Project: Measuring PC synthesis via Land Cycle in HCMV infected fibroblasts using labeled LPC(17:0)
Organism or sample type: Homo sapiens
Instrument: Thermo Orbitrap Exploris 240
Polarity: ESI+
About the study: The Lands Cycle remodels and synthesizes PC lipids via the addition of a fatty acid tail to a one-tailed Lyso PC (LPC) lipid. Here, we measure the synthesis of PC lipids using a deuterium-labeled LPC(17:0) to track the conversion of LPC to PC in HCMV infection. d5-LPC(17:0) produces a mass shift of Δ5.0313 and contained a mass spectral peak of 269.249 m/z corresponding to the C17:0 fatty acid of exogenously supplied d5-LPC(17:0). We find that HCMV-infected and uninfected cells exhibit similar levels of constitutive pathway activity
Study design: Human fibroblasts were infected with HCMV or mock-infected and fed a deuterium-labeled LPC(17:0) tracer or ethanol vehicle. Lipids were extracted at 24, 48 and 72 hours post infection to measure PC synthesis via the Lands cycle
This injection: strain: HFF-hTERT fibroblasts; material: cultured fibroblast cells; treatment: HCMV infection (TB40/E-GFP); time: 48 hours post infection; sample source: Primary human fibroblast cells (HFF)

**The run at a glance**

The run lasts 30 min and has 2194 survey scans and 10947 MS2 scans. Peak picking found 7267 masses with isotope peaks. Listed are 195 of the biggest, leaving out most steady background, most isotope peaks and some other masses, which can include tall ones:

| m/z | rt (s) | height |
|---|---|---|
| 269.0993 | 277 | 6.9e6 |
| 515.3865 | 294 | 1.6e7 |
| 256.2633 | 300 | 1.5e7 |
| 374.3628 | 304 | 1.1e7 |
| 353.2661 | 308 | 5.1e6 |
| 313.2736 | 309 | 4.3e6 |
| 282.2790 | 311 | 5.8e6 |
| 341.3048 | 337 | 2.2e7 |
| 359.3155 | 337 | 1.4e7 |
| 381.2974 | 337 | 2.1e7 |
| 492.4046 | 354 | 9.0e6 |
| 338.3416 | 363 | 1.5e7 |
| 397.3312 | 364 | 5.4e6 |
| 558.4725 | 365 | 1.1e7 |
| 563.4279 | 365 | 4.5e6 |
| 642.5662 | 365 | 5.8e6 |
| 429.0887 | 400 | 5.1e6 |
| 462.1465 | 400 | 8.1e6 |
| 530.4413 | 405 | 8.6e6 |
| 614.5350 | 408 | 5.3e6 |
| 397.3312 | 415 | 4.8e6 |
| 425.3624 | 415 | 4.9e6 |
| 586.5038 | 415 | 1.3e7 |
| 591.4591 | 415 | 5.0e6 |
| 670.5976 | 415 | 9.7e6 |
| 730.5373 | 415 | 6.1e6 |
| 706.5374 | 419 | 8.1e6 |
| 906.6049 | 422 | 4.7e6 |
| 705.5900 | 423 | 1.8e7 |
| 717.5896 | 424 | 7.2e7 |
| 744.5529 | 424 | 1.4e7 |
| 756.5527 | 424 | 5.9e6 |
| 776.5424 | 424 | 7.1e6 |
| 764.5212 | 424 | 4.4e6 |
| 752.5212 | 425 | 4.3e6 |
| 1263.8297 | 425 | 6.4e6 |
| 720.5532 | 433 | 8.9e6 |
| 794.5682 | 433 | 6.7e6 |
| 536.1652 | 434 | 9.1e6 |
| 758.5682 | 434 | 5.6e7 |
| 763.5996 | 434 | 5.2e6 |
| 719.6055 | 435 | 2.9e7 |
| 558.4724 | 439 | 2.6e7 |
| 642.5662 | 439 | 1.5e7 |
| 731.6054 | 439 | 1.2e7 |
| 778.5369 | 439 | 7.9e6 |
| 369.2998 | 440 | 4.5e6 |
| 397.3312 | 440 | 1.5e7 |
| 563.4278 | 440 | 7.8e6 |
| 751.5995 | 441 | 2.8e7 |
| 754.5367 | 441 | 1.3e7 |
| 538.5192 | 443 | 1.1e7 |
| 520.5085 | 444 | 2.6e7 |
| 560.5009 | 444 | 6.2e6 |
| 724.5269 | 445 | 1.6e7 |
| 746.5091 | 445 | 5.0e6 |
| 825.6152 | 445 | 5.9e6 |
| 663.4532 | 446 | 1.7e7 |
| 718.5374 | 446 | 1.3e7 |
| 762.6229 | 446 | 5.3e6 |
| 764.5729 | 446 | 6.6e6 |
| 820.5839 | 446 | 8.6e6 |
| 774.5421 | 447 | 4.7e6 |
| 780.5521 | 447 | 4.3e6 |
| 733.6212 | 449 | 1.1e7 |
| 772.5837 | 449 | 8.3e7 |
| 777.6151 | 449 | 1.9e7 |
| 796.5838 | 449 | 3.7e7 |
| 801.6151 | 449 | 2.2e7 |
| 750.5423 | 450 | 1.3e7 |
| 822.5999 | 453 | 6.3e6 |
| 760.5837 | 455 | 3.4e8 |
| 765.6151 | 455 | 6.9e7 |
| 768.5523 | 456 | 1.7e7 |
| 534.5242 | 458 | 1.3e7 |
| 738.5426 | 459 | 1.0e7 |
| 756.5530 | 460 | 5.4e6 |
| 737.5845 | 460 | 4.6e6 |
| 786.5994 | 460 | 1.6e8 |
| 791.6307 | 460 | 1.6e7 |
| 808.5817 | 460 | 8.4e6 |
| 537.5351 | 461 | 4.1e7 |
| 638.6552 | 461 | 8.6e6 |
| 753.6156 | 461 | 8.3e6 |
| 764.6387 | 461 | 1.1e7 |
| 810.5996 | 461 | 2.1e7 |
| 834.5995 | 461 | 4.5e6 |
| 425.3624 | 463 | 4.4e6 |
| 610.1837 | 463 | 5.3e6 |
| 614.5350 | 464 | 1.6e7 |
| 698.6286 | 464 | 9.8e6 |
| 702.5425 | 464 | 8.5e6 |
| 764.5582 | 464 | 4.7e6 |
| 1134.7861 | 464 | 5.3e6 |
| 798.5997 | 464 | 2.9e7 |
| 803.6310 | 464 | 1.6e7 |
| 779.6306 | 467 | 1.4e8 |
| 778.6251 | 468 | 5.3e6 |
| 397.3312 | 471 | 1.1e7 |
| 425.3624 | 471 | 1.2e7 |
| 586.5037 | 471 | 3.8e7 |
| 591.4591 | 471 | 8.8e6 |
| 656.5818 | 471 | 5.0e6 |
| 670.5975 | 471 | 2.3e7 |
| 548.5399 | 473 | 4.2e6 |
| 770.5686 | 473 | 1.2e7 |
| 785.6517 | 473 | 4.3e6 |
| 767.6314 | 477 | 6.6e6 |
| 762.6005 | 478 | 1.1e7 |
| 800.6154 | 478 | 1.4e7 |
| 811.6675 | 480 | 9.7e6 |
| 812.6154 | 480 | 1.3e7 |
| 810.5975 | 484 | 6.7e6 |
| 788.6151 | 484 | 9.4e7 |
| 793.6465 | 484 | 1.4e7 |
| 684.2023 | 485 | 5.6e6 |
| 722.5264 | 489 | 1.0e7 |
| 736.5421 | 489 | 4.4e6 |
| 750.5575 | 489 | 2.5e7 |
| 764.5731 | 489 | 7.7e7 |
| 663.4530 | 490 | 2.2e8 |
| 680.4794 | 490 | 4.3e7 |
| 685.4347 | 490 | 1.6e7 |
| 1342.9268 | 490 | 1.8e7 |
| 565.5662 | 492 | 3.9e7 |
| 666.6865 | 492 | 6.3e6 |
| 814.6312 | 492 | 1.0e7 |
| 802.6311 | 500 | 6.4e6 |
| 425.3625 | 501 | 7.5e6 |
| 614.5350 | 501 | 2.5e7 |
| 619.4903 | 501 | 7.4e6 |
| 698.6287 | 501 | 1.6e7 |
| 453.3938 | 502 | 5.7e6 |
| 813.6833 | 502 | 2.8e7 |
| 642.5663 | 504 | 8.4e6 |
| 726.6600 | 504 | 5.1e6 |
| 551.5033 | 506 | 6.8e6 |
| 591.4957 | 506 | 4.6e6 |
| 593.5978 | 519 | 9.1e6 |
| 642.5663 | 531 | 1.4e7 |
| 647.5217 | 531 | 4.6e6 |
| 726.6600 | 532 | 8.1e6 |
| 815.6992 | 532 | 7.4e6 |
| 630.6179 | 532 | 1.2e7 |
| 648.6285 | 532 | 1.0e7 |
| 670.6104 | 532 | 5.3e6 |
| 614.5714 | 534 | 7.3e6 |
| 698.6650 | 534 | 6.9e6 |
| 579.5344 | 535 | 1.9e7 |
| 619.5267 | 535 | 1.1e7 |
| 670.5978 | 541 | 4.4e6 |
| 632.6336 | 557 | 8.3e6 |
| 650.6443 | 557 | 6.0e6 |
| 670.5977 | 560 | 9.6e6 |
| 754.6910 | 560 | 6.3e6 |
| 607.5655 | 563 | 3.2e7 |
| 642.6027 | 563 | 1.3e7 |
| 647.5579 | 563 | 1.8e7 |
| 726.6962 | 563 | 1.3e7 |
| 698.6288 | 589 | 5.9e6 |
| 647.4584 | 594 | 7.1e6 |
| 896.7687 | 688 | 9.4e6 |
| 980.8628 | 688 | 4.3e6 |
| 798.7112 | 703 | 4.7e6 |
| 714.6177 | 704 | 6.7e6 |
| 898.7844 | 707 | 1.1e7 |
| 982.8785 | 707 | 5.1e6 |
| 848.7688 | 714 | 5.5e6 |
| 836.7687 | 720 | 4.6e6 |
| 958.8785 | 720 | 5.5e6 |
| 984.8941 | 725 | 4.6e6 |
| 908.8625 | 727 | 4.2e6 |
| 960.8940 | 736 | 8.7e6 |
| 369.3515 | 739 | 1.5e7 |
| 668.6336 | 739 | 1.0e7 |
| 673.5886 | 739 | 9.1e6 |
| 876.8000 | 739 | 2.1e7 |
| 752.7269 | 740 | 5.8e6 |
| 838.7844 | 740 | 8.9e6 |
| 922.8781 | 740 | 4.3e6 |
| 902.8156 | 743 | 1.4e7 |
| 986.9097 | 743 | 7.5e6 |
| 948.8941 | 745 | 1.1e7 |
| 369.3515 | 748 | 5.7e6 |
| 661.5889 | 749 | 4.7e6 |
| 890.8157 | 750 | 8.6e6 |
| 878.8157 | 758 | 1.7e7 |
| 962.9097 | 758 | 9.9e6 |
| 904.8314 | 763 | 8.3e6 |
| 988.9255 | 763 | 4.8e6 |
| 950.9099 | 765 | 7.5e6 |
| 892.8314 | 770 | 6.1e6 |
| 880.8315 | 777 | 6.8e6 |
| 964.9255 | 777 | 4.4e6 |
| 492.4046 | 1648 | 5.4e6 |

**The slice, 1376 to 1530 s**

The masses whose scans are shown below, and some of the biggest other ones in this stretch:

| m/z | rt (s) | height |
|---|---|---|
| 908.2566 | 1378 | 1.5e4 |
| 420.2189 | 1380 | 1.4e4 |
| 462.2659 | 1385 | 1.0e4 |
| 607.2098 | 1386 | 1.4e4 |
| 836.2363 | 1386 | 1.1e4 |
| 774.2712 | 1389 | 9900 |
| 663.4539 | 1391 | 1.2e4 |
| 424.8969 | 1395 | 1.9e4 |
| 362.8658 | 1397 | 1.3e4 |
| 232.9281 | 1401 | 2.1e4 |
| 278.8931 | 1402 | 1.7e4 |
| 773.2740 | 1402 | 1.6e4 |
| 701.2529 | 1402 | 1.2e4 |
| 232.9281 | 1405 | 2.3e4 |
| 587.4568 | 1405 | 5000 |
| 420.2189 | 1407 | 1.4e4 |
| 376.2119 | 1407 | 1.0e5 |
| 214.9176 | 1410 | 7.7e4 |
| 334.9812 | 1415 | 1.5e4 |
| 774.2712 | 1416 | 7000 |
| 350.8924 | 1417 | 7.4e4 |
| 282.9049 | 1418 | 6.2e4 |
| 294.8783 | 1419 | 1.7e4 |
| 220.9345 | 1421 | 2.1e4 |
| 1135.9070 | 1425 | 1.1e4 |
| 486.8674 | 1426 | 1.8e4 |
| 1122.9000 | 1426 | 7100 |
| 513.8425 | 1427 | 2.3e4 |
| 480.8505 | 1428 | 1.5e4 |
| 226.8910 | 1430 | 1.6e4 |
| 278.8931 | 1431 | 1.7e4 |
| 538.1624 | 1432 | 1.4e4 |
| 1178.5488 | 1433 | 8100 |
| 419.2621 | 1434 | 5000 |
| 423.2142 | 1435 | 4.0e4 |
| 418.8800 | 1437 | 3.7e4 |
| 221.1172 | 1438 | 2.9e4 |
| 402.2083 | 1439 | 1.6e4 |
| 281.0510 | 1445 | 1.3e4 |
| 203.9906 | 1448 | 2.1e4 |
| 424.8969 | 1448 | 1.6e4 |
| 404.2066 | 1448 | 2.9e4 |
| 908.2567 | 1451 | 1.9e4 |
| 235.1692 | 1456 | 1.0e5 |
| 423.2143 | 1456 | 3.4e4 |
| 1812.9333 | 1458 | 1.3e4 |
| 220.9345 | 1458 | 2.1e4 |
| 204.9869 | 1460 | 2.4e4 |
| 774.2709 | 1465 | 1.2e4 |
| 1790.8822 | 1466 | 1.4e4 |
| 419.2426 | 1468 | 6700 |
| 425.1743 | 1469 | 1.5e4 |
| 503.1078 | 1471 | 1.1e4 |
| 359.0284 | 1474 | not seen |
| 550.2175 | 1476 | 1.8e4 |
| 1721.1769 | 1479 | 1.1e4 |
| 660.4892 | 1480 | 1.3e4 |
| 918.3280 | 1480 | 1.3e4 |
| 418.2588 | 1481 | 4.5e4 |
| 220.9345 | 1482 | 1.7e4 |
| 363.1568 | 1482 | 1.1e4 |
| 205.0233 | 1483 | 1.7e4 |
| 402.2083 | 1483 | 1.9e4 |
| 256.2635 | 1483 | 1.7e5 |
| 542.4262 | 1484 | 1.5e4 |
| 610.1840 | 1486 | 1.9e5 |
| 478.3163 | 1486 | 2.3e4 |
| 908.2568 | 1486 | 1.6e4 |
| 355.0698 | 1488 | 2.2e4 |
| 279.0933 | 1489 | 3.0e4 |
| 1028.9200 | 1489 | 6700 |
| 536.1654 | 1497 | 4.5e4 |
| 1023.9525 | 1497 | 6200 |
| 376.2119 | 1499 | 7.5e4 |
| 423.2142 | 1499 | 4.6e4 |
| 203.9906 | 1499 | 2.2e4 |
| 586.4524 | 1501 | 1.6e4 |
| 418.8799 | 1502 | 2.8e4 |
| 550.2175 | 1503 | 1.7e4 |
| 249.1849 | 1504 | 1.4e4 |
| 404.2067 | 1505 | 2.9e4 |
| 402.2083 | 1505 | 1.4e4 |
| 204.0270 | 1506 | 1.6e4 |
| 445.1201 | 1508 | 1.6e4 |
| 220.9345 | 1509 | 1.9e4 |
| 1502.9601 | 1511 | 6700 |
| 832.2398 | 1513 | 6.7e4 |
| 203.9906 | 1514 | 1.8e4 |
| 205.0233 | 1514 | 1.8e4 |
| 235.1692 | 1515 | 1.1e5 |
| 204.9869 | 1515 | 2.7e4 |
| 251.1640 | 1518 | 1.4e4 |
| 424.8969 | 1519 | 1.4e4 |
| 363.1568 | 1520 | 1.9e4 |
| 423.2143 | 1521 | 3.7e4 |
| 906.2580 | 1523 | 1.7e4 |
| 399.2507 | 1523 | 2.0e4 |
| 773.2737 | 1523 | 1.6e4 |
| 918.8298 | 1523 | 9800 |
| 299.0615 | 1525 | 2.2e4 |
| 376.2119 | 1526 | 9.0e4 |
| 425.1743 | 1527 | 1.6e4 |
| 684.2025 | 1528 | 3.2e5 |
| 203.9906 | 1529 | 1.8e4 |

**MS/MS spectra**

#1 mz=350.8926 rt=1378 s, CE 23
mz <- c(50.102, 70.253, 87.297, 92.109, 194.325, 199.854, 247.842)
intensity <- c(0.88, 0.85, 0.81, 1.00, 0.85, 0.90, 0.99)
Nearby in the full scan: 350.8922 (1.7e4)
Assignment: Reads as inorganic or metal-containing ion. This scan alone may not settle the call.

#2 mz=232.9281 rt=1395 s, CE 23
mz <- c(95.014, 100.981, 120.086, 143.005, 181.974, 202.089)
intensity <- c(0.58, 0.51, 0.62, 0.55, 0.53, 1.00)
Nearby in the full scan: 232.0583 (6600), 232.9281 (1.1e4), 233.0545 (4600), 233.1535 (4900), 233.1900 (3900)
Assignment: Reads as inorganic or metal-containing ion. This scan alone may not settle the call. The spectrum may be mixed.

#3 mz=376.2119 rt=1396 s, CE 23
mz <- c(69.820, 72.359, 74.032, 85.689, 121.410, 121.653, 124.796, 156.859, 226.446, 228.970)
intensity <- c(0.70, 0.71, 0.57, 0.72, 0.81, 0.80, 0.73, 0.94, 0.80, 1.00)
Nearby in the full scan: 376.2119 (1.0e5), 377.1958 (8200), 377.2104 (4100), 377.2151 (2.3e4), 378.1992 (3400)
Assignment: Ion formula probably C21H30NO5+. This ion alone may not settle the call. Much of the strong signal is not assigned to this ion.

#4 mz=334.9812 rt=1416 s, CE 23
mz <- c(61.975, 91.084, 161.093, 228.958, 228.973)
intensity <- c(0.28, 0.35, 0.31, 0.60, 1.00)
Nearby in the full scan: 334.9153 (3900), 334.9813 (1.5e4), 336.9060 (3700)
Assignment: Reads as inorganic or metal-containing ion.

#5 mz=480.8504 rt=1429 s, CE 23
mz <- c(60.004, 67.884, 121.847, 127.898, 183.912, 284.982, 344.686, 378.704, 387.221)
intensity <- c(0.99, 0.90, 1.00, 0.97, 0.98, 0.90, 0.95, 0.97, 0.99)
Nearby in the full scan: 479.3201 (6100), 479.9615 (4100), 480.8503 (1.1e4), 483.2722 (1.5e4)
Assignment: Reads as inorganic or metal-containing ion.

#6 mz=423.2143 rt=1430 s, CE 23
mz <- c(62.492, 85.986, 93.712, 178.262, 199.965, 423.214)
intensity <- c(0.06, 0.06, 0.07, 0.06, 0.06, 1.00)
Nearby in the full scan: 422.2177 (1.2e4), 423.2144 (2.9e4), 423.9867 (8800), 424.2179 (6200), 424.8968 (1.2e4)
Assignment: Ion formula probably C24H32NaO5+. This ion alone may not settle the call.

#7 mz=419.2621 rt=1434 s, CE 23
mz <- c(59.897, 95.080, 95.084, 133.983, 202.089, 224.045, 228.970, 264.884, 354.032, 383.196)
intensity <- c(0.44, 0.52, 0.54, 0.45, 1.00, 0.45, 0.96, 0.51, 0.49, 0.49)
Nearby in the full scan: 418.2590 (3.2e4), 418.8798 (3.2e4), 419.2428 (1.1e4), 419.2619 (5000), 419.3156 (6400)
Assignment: Ion formula probably C24H36NO5+. What was isolated is the M+1 isotope of that ion. The spectrum may be mixed.

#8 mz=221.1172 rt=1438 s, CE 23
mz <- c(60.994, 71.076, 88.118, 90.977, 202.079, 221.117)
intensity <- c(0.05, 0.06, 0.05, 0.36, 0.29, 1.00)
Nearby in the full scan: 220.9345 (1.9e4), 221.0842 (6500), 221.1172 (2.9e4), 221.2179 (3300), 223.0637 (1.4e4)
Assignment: Ion formula probably C13H17O3+. Possibly formed in the source.

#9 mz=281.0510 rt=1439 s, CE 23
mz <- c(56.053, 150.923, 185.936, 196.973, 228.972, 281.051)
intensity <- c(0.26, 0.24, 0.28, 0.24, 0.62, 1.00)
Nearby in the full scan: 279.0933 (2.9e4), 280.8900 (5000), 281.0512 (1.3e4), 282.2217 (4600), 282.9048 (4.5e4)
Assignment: Reads as inorganic or metal-containing ion.

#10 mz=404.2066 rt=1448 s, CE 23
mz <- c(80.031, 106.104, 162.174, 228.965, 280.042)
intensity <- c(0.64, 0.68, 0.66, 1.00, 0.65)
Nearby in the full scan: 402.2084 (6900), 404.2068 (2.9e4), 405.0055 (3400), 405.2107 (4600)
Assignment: Ion formula probably C22H30NO6+. This scan alone may not settle the call. Much of the strong signal is not assigned to this ion.

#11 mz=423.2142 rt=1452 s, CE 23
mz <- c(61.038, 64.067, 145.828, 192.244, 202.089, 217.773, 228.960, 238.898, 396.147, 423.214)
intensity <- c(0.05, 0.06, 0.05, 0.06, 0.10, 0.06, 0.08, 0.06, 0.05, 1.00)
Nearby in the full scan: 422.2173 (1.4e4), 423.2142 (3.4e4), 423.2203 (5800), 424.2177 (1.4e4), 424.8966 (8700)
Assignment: Ion formula probably C24H32NaO5+. This ion alone may not settle the call.

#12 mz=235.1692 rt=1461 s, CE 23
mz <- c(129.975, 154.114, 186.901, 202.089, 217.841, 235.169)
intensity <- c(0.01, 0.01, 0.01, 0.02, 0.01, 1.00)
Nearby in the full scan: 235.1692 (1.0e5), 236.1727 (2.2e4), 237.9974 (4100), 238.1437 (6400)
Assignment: Ion formula probably C15H23O2+. This scan alone may not settle the call.

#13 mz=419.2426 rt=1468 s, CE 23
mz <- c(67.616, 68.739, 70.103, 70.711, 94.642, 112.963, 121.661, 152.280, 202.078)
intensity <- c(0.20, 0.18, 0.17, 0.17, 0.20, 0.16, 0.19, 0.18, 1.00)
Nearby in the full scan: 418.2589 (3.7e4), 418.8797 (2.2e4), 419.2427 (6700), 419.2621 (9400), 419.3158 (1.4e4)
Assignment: Ion formula probably C24H35O6+. Much of the strong signal is not assigned to this ion. The spectrum may be mixed.

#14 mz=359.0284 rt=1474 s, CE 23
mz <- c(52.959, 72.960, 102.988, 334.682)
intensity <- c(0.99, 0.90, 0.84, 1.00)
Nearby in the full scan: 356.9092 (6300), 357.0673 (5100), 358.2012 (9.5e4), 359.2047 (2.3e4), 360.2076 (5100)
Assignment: Reads as inorganic or metal-containing ion.

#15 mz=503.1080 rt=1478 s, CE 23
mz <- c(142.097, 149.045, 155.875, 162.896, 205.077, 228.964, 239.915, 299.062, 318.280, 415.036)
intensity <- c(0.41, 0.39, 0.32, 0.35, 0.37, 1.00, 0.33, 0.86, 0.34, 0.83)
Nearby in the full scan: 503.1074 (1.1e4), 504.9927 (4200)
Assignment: Reads as siloxane background ion. This scan alone may not settle the call.

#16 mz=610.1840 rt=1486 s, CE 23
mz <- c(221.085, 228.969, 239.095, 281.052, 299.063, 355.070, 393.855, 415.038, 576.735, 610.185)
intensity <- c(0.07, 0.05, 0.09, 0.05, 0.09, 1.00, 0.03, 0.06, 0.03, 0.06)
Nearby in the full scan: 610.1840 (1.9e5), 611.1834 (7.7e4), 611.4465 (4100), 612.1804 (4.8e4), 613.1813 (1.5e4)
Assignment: Reads as siloxane background ion.

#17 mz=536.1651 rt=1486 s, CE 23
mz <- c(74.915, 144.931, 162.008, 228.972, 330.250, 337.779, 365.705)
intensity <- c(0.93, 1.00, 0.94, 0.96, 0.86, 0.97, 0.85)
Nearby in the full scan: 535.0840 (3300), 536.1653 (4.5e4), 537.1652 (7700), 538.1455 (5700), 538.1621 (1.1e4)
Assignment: Reads as siloxane background ion. This scan alone may not settle the call.

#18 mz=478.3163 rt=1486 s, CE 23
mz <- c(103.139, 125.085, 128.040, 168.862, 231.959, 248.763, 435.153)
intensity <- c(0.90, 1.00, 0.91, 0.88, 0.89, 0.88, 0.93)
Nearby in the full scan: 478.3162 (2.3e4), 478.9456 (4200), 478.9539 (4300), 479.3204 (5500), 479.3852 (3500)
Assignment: Ion formula probably C27H44NO6+. This scan alone may not settle the call. Much of the strong signal is not assigned to this ion.

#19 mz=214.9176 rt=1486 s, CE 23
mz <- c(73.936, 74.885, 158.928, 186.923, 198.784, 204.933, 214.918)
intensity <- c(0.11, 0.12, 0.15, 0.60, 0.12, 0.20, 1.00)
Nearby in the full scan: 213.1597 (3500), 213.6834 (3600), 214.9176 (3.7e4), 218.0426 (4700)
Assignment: Reads as inorganic or metal-containing ion.

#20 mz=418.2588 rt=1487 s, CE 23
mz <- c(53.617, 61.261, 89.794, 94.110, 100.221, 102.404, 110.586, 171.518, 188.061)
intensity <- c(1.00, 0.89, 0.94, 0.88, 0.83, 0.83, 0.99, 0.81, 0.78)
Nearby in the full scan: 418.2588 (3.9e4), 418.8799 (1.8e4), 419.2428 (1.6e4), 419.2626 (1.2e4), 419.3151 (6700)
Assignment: Ion formula probably C24H36NO5+. This ion alone may not settle the call. Much of the strong signal is not assigned to this ion.

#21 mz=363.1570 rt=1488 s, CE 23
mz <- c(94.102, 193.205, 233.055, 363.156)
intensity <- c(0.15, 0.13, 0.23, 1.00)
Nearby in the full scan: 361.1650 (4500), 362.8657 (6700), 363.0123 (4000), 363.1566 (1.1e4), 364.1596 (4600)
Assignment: Ion formula probably C21H24NaO4+. This ion alone may not settle the call. The spectrum may be mixed.

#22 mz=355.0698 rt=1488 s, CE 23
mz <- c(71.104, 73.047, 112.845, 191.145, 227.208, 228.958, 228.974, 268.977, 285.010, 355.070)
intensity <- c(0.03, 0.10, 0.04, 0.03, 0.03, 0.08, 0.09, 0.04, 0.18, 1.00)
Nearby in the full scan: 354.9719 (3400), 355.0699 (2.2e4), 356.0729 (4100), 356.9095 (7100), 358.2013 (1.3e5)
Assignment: Reads as siloxane background ion.

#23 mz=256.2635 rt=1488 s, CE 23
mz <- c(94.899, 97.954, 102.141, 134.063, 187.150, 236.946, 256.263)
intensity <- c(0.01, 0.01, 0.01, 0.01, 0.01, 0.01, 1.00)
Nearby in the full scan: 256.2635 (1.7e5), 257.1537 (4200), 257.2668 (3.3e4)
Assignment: Ion formula probably C16H34NO+. This ion alone may not settle the call.

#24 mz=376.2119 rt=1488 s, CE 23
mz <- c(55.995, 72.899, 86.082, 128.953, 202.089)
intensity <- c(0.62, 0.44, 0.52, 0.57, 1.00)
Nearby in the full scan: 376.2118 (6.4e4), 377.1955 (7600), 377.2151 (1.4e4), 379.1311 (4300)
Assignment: Ion formula probably C21H30NO5+. This scan alone may not settle the call. Much of the strong signal is not assigned to this ion.

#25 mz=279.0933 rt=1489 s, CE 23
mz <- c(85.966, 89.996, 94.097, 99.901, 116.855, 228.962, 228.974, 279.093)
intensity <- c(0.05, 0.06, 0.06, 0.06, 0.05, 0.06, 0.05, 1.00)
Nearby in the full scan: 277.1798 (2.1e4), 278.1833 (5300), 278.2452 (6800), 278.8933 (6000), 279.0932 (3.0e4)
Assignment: Ion formula probably C18H16OP+. This scan alone may not settle the call.

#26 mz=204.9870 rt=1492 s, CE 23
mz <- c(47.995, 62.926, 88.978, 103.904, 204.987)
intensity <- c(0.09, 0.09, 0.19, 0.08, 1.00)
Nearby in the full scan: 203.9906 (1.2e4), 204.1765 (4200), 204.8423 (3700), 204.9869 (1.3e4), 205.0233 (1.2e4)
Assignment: Reads as inorganic or metal-containing ion. The spectrum may be mixed.

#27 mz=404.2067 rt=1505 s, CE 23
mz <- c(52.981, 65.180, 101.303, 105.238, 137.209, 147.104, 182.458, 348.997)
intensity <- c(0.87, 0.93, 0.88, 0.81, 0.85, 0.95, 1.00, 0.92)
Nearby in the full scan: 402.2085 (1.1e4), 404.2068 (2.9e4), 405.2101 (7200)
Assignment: Ion formula probably C22H30NO6+. Much of the strong signal is not assigned to this ion.

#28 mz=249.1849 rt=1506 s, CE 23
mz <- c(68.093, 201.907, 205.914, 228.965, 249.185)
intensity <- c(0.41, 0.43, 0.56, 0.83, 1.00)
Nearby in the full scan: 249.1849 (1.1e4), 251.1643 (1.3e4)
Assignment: Ion formula probably C16H25O2+. Much of the strong signal is not assigned to this ion.

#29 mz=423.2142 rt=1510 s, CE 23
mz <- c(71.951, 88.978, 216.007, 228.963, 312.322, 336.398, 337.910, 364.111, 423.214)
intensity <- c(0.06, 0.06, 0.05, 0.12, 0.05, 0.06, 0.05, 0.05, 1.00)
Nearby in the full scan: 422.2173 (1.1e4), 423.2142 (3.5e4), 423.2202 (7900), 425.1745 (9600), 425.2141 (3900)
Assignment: Ion formula probably C24H32NaO5+. This ion alone may not settle the call.

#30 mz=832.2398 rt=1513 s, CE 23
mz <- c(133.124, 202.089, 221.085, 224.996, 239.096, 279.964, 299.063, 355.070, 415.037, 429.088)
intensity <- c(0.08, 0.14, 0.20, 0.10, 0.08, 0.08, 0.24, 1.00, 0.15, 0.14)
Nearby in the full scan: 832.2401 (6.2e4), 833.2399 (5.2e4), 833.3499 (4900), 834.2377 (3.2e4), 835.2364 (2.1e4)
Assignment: Reads as siloxane background ion. This scan alone may not settle the call.

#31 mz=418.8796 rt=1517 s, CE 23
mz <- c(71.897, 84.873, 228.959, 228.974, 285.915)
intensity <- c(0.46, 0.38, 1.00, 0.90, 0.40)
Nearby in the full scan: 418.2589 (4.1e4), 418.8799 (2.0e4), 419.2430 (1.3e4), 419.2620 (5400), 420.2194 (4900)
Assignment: Reads as inorganic or metal-containing ion. The spectrum may be mixed.

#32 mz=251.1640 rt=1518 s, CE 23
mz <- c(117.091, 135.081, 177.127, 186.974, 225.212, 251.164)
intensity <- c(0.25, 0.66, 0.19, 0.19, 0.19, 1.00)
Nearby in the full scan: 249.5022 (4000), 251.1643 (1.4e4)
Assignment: Ion formula C15H23O3+; adduct and structure open.
Peaks:
  117.091 = C6H13O2+
  135.081 = C9H11O+
  177.127 = C12H17O+ loss of C3H6O2
  251.164 = C15H23O3+ (precursor)

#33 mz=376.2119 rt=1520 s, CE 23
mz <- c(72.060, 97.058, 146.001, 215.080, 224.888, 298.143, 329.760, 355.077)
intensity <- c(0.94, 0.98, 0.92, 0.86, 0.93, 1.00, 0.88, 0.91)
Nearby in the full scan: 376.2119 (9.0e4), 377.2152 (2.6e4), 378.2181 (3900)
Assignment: Ion formula probably C21H30NO5+. This ion alone may not settle the call. Much of the strong signal is not assigned to this ion.

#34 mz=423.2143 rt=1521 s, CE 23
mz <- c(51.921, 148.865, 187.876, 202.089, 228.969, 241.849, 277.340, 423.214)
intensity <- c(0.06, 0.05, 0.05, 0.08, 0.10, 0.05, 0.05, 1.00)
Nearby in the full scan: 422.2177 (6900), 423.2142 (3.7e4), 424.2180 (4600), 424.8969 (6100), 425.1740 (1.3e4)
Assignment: Ion formula probably C24H32NaO5+. This ion alone may not settle the call.

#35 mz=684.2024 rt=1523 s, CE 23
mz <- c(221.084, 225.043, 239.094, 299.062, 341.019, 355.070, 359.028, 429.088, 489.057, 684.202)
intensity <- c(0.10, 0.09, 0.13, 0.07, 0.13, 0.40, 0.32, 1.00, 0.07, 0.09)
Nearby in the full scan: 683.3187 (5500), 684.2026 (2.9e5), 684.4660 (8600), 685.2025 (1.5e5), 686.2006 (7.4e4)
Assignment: Reads as siloxane background ion.

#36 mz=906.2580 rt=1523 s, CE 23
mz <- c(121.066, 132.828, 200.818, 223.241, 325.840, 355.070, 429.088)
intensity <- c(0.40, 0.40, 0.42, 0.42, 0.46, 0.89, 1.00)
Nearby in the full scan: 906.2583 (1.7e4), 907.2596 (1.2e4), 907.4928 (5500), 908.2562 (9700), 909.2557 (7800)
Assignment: Reads as siloxane background ion. This scan alone may not settle the call.

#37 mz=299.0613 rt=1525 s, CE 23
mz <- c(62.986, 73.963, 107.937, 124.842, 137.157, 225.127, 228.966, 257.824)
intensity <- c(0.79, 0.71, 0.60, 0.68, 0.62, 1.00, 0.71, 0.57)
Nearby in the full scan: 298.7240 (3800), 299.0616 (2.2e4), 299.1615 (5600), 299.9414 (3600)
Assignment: Ion formula probably C12H16N2O3PS+. Much of the strong signal is not assigned to this ion.

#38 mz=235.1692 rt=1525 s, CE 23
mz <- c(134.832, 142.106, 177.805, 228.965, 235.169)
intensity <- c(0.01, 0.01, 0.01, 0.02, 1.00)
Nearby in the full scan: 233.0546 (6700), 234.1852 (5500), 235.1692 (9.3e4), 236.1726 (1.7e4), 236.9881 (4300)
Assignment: Ion formula C15H23O2+; adduct and structure open. This scan alone may not settle the call.

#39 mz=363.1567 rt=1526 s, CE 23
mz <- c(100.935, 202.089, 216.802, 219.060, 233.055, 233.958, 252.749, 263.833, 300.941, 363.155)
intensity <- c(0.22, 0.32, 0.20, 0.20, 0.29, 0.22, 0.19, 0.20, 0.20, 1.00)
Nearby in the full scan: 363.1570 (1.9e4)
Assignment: Ion formula probably C21H24NaO4+. This ion alone may not settle the call. Much of the strong signal is not assigned to this ion.

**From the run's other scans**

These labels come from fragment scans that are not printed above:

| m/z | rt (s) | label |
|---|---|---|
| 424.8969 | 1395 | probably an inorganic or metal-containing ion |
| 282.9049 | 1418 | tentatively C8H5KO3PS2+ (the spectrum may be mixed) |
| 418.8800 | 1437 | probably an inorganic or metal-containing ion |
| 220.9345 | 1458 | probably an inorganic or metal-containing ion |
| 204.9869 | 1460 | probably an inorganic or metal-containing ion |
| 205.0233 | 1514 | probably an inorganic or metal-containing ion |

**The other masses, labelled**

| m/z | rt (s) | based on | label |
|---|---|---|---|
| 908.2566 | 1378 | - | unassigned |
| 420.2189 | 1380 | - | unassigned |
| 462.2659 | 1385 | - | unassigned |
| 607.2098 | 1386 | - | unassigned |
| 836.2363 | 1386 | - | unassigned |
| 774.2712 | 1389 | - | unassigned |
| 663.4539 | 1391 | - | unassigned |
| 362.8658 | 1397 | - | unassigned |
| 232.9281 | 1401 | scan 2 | probably an inorganic or metal-containing ion |
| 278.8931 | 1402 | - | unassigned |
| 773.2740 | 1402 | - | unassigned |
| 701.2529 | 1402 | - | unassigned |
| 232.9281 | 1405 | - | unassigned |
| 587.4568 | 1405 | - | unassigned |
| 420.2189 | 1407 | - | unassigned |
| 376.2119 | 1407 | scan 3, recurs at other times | tentatively C21H30NO5+ (the spectrum may be mixed) (perhaps background, or a peak's tail) |
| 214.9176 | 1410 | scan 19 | probably an inorganic or metal-containing ion |
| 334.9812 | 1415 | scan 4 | probably an inorganic or metal-containing ion |
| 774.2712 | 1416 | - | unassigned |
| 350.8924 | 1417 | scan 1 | probably an inorganic or metal-containing ion |
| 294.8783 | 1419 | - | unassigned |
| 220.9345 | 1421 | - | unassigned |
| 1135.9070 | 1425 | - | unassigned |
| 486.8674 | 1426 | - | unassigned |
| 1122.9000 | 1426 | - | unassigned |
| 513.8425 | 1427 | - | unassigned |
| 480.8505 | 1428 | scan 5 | probably an inorganic or metal-containing ion |
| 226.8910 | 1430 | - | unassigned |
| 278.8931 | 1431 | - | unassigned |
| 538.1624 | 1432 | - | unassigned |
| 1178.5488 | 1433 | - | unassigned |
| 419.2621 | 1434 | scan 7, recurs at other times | perhaps an isotope peak of C24H36NO5+ (perhaps background, or a peak's tail) |
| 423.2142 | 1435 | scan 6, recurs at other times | tentatively C24H32NaO5+ (perhaps background, or a peak's tail) |
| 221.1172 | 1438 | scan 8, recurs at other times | tentatively C13H17O3+ (perhaps background, or a peak's tail) |
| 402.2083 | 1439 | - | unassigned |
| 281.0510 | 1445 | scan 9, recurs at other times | probably an inorganic or metal-containing ion (perhaps background, or a peak's tail) |
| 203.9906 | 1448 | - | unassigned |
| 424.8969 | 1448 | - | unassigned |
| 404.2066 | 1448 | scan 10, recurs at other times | tentatively C22H30NO6+ (the spectrum may be mixed) (perhaps background, or a peak's tail) |
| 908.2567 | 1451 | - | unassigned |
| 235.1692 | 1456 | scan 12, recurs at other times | tentatively C15H23O2+ (perhaps background, or a peak's tail) |
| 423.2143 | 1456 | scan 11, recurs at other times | tentatively C24H32NaO5+ (perhaps background, or a peak's tail) |
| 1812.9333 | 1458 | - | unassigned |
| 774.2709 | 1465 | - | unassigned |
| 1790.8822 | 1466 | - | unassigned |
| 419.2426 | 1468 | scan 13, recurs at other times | tentatively C24H35O6+ (the spectrum may be mixed) (perhaps background, or a peak's tail) |
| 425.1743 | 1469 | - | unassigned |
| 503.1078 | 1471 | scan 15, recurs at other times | probably a siloxane background ion (perhaps background, or a peak's tail) |
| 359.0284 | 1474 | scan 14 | probably an inorganic or metal-containing ion (not in the survey scan, so doubtful) |
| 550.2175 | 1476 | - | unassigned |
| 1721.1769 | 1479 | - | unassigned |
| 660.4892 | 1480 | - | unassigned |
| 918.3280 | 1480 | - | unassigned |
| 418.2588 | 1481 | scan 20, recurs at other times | tentatively C24H36NO5+ (the spectrum may be mixed) (perhaps background, or a peak's tail) |
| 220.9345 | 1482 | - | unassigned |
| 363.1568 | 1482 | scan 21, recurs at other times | tentatively C21H24NaO4+ (the spectrum may be mixed) (perhaps background, or a peak's tail) |
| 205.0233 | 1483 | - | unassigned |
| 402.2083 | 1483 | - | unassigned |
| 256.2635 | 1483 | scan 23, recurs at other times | tentatively C16H34NO+ (perhaps background, or a peak's tail) |
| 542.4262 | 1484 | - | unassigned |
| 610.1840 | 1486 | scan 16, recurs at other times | probably a siloxane background ion (perhaps background, or a peak's tail) |
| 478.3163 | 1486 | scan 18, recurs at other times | tentatively C27H44NO6+ (the spectrum may be mixed) (perhaps background, or a peak's tail) |
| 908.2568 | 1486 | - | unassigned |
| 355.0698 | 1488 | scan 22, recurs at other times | probably a siloxane background ion (perhaps background, or a peak's tail) |
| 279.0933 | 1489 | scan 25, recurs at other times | tentatively C18H16OP+ (perhaps background, or a peak's tail) |
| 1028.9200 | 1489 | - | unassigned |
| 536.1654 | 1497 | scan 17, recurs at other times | probably a siloxane background ion (perhaps background, or a peak's tail) |
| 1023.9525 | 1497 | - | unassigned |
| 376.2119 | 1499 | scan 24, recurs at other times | tentatively C21H30NO5+ (the spectrum may be mixed) (perhaps background, or a peak's tail) |
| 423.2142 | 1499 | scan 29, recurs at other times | tentatively C24H32NaO5+ (perhaps background, or a peak's tail) |
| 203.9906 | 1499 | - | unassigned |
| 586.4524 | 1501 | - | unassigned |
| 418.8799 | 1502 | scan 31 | probably an inorganic or metal-containing ion |
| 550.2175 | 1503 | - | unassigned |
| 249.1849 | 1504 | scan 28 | tentatively C16H25O2+ (the spectrum may be mixed) |
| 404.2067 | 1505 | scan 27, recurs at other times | tentatively C22H30NO6+ (the spectrum may be mixed) (perhaps background, or a peak's tail) |
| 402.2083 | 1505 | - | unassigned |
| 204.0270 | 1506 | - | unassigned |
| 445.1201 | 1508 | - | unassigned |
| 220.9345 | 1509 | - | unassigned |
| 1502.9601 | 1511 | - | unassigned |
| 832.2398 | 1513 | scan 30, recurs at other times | probably a siloxane background ion (perhaps background, or a peak's tail) |
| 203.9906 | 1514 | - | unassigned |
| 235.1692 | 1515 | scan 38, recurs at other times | probably C15H23O2+ (perhaps background, or a peak's tail) |
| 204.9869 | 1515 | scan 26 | probably an inorganic or metal-containing ion |
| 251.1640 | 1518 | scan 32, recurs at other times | C15H23O3+ (perhaps background, or a peak's tail) |
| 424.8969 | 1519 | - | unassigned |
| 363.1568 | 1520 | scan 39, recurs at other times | tentatively C21H24NaO4+ (the spectrum may be mixed) (perhaps background, or a peak's tail) |
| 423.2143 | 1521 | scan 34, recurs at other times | tentatively C24H32NaO5+ (perhaps background, or a peak's tail) |
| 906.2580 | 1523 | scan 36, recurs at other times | probably a siloxane background ion (perhaps background, or a peak's tail) |
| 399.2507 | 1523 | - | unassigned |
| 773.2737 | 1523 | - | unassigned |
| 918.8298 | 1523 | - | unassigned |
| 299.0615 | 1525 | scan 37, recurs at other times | tentatively C12H16N2O3PS+ (the spectrum may be mixed) (perhaps background, or a peak's tail) |
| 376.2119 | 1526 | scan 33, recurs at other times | tentatively C21H30NO5+ (the spectrum may be mixed) (perhaps background, or a peak's tail) |
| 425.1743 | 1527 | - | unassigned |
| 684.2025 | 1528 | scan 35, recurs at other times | probably a siloxane background ion (perhaps background, or a peak's tail) |
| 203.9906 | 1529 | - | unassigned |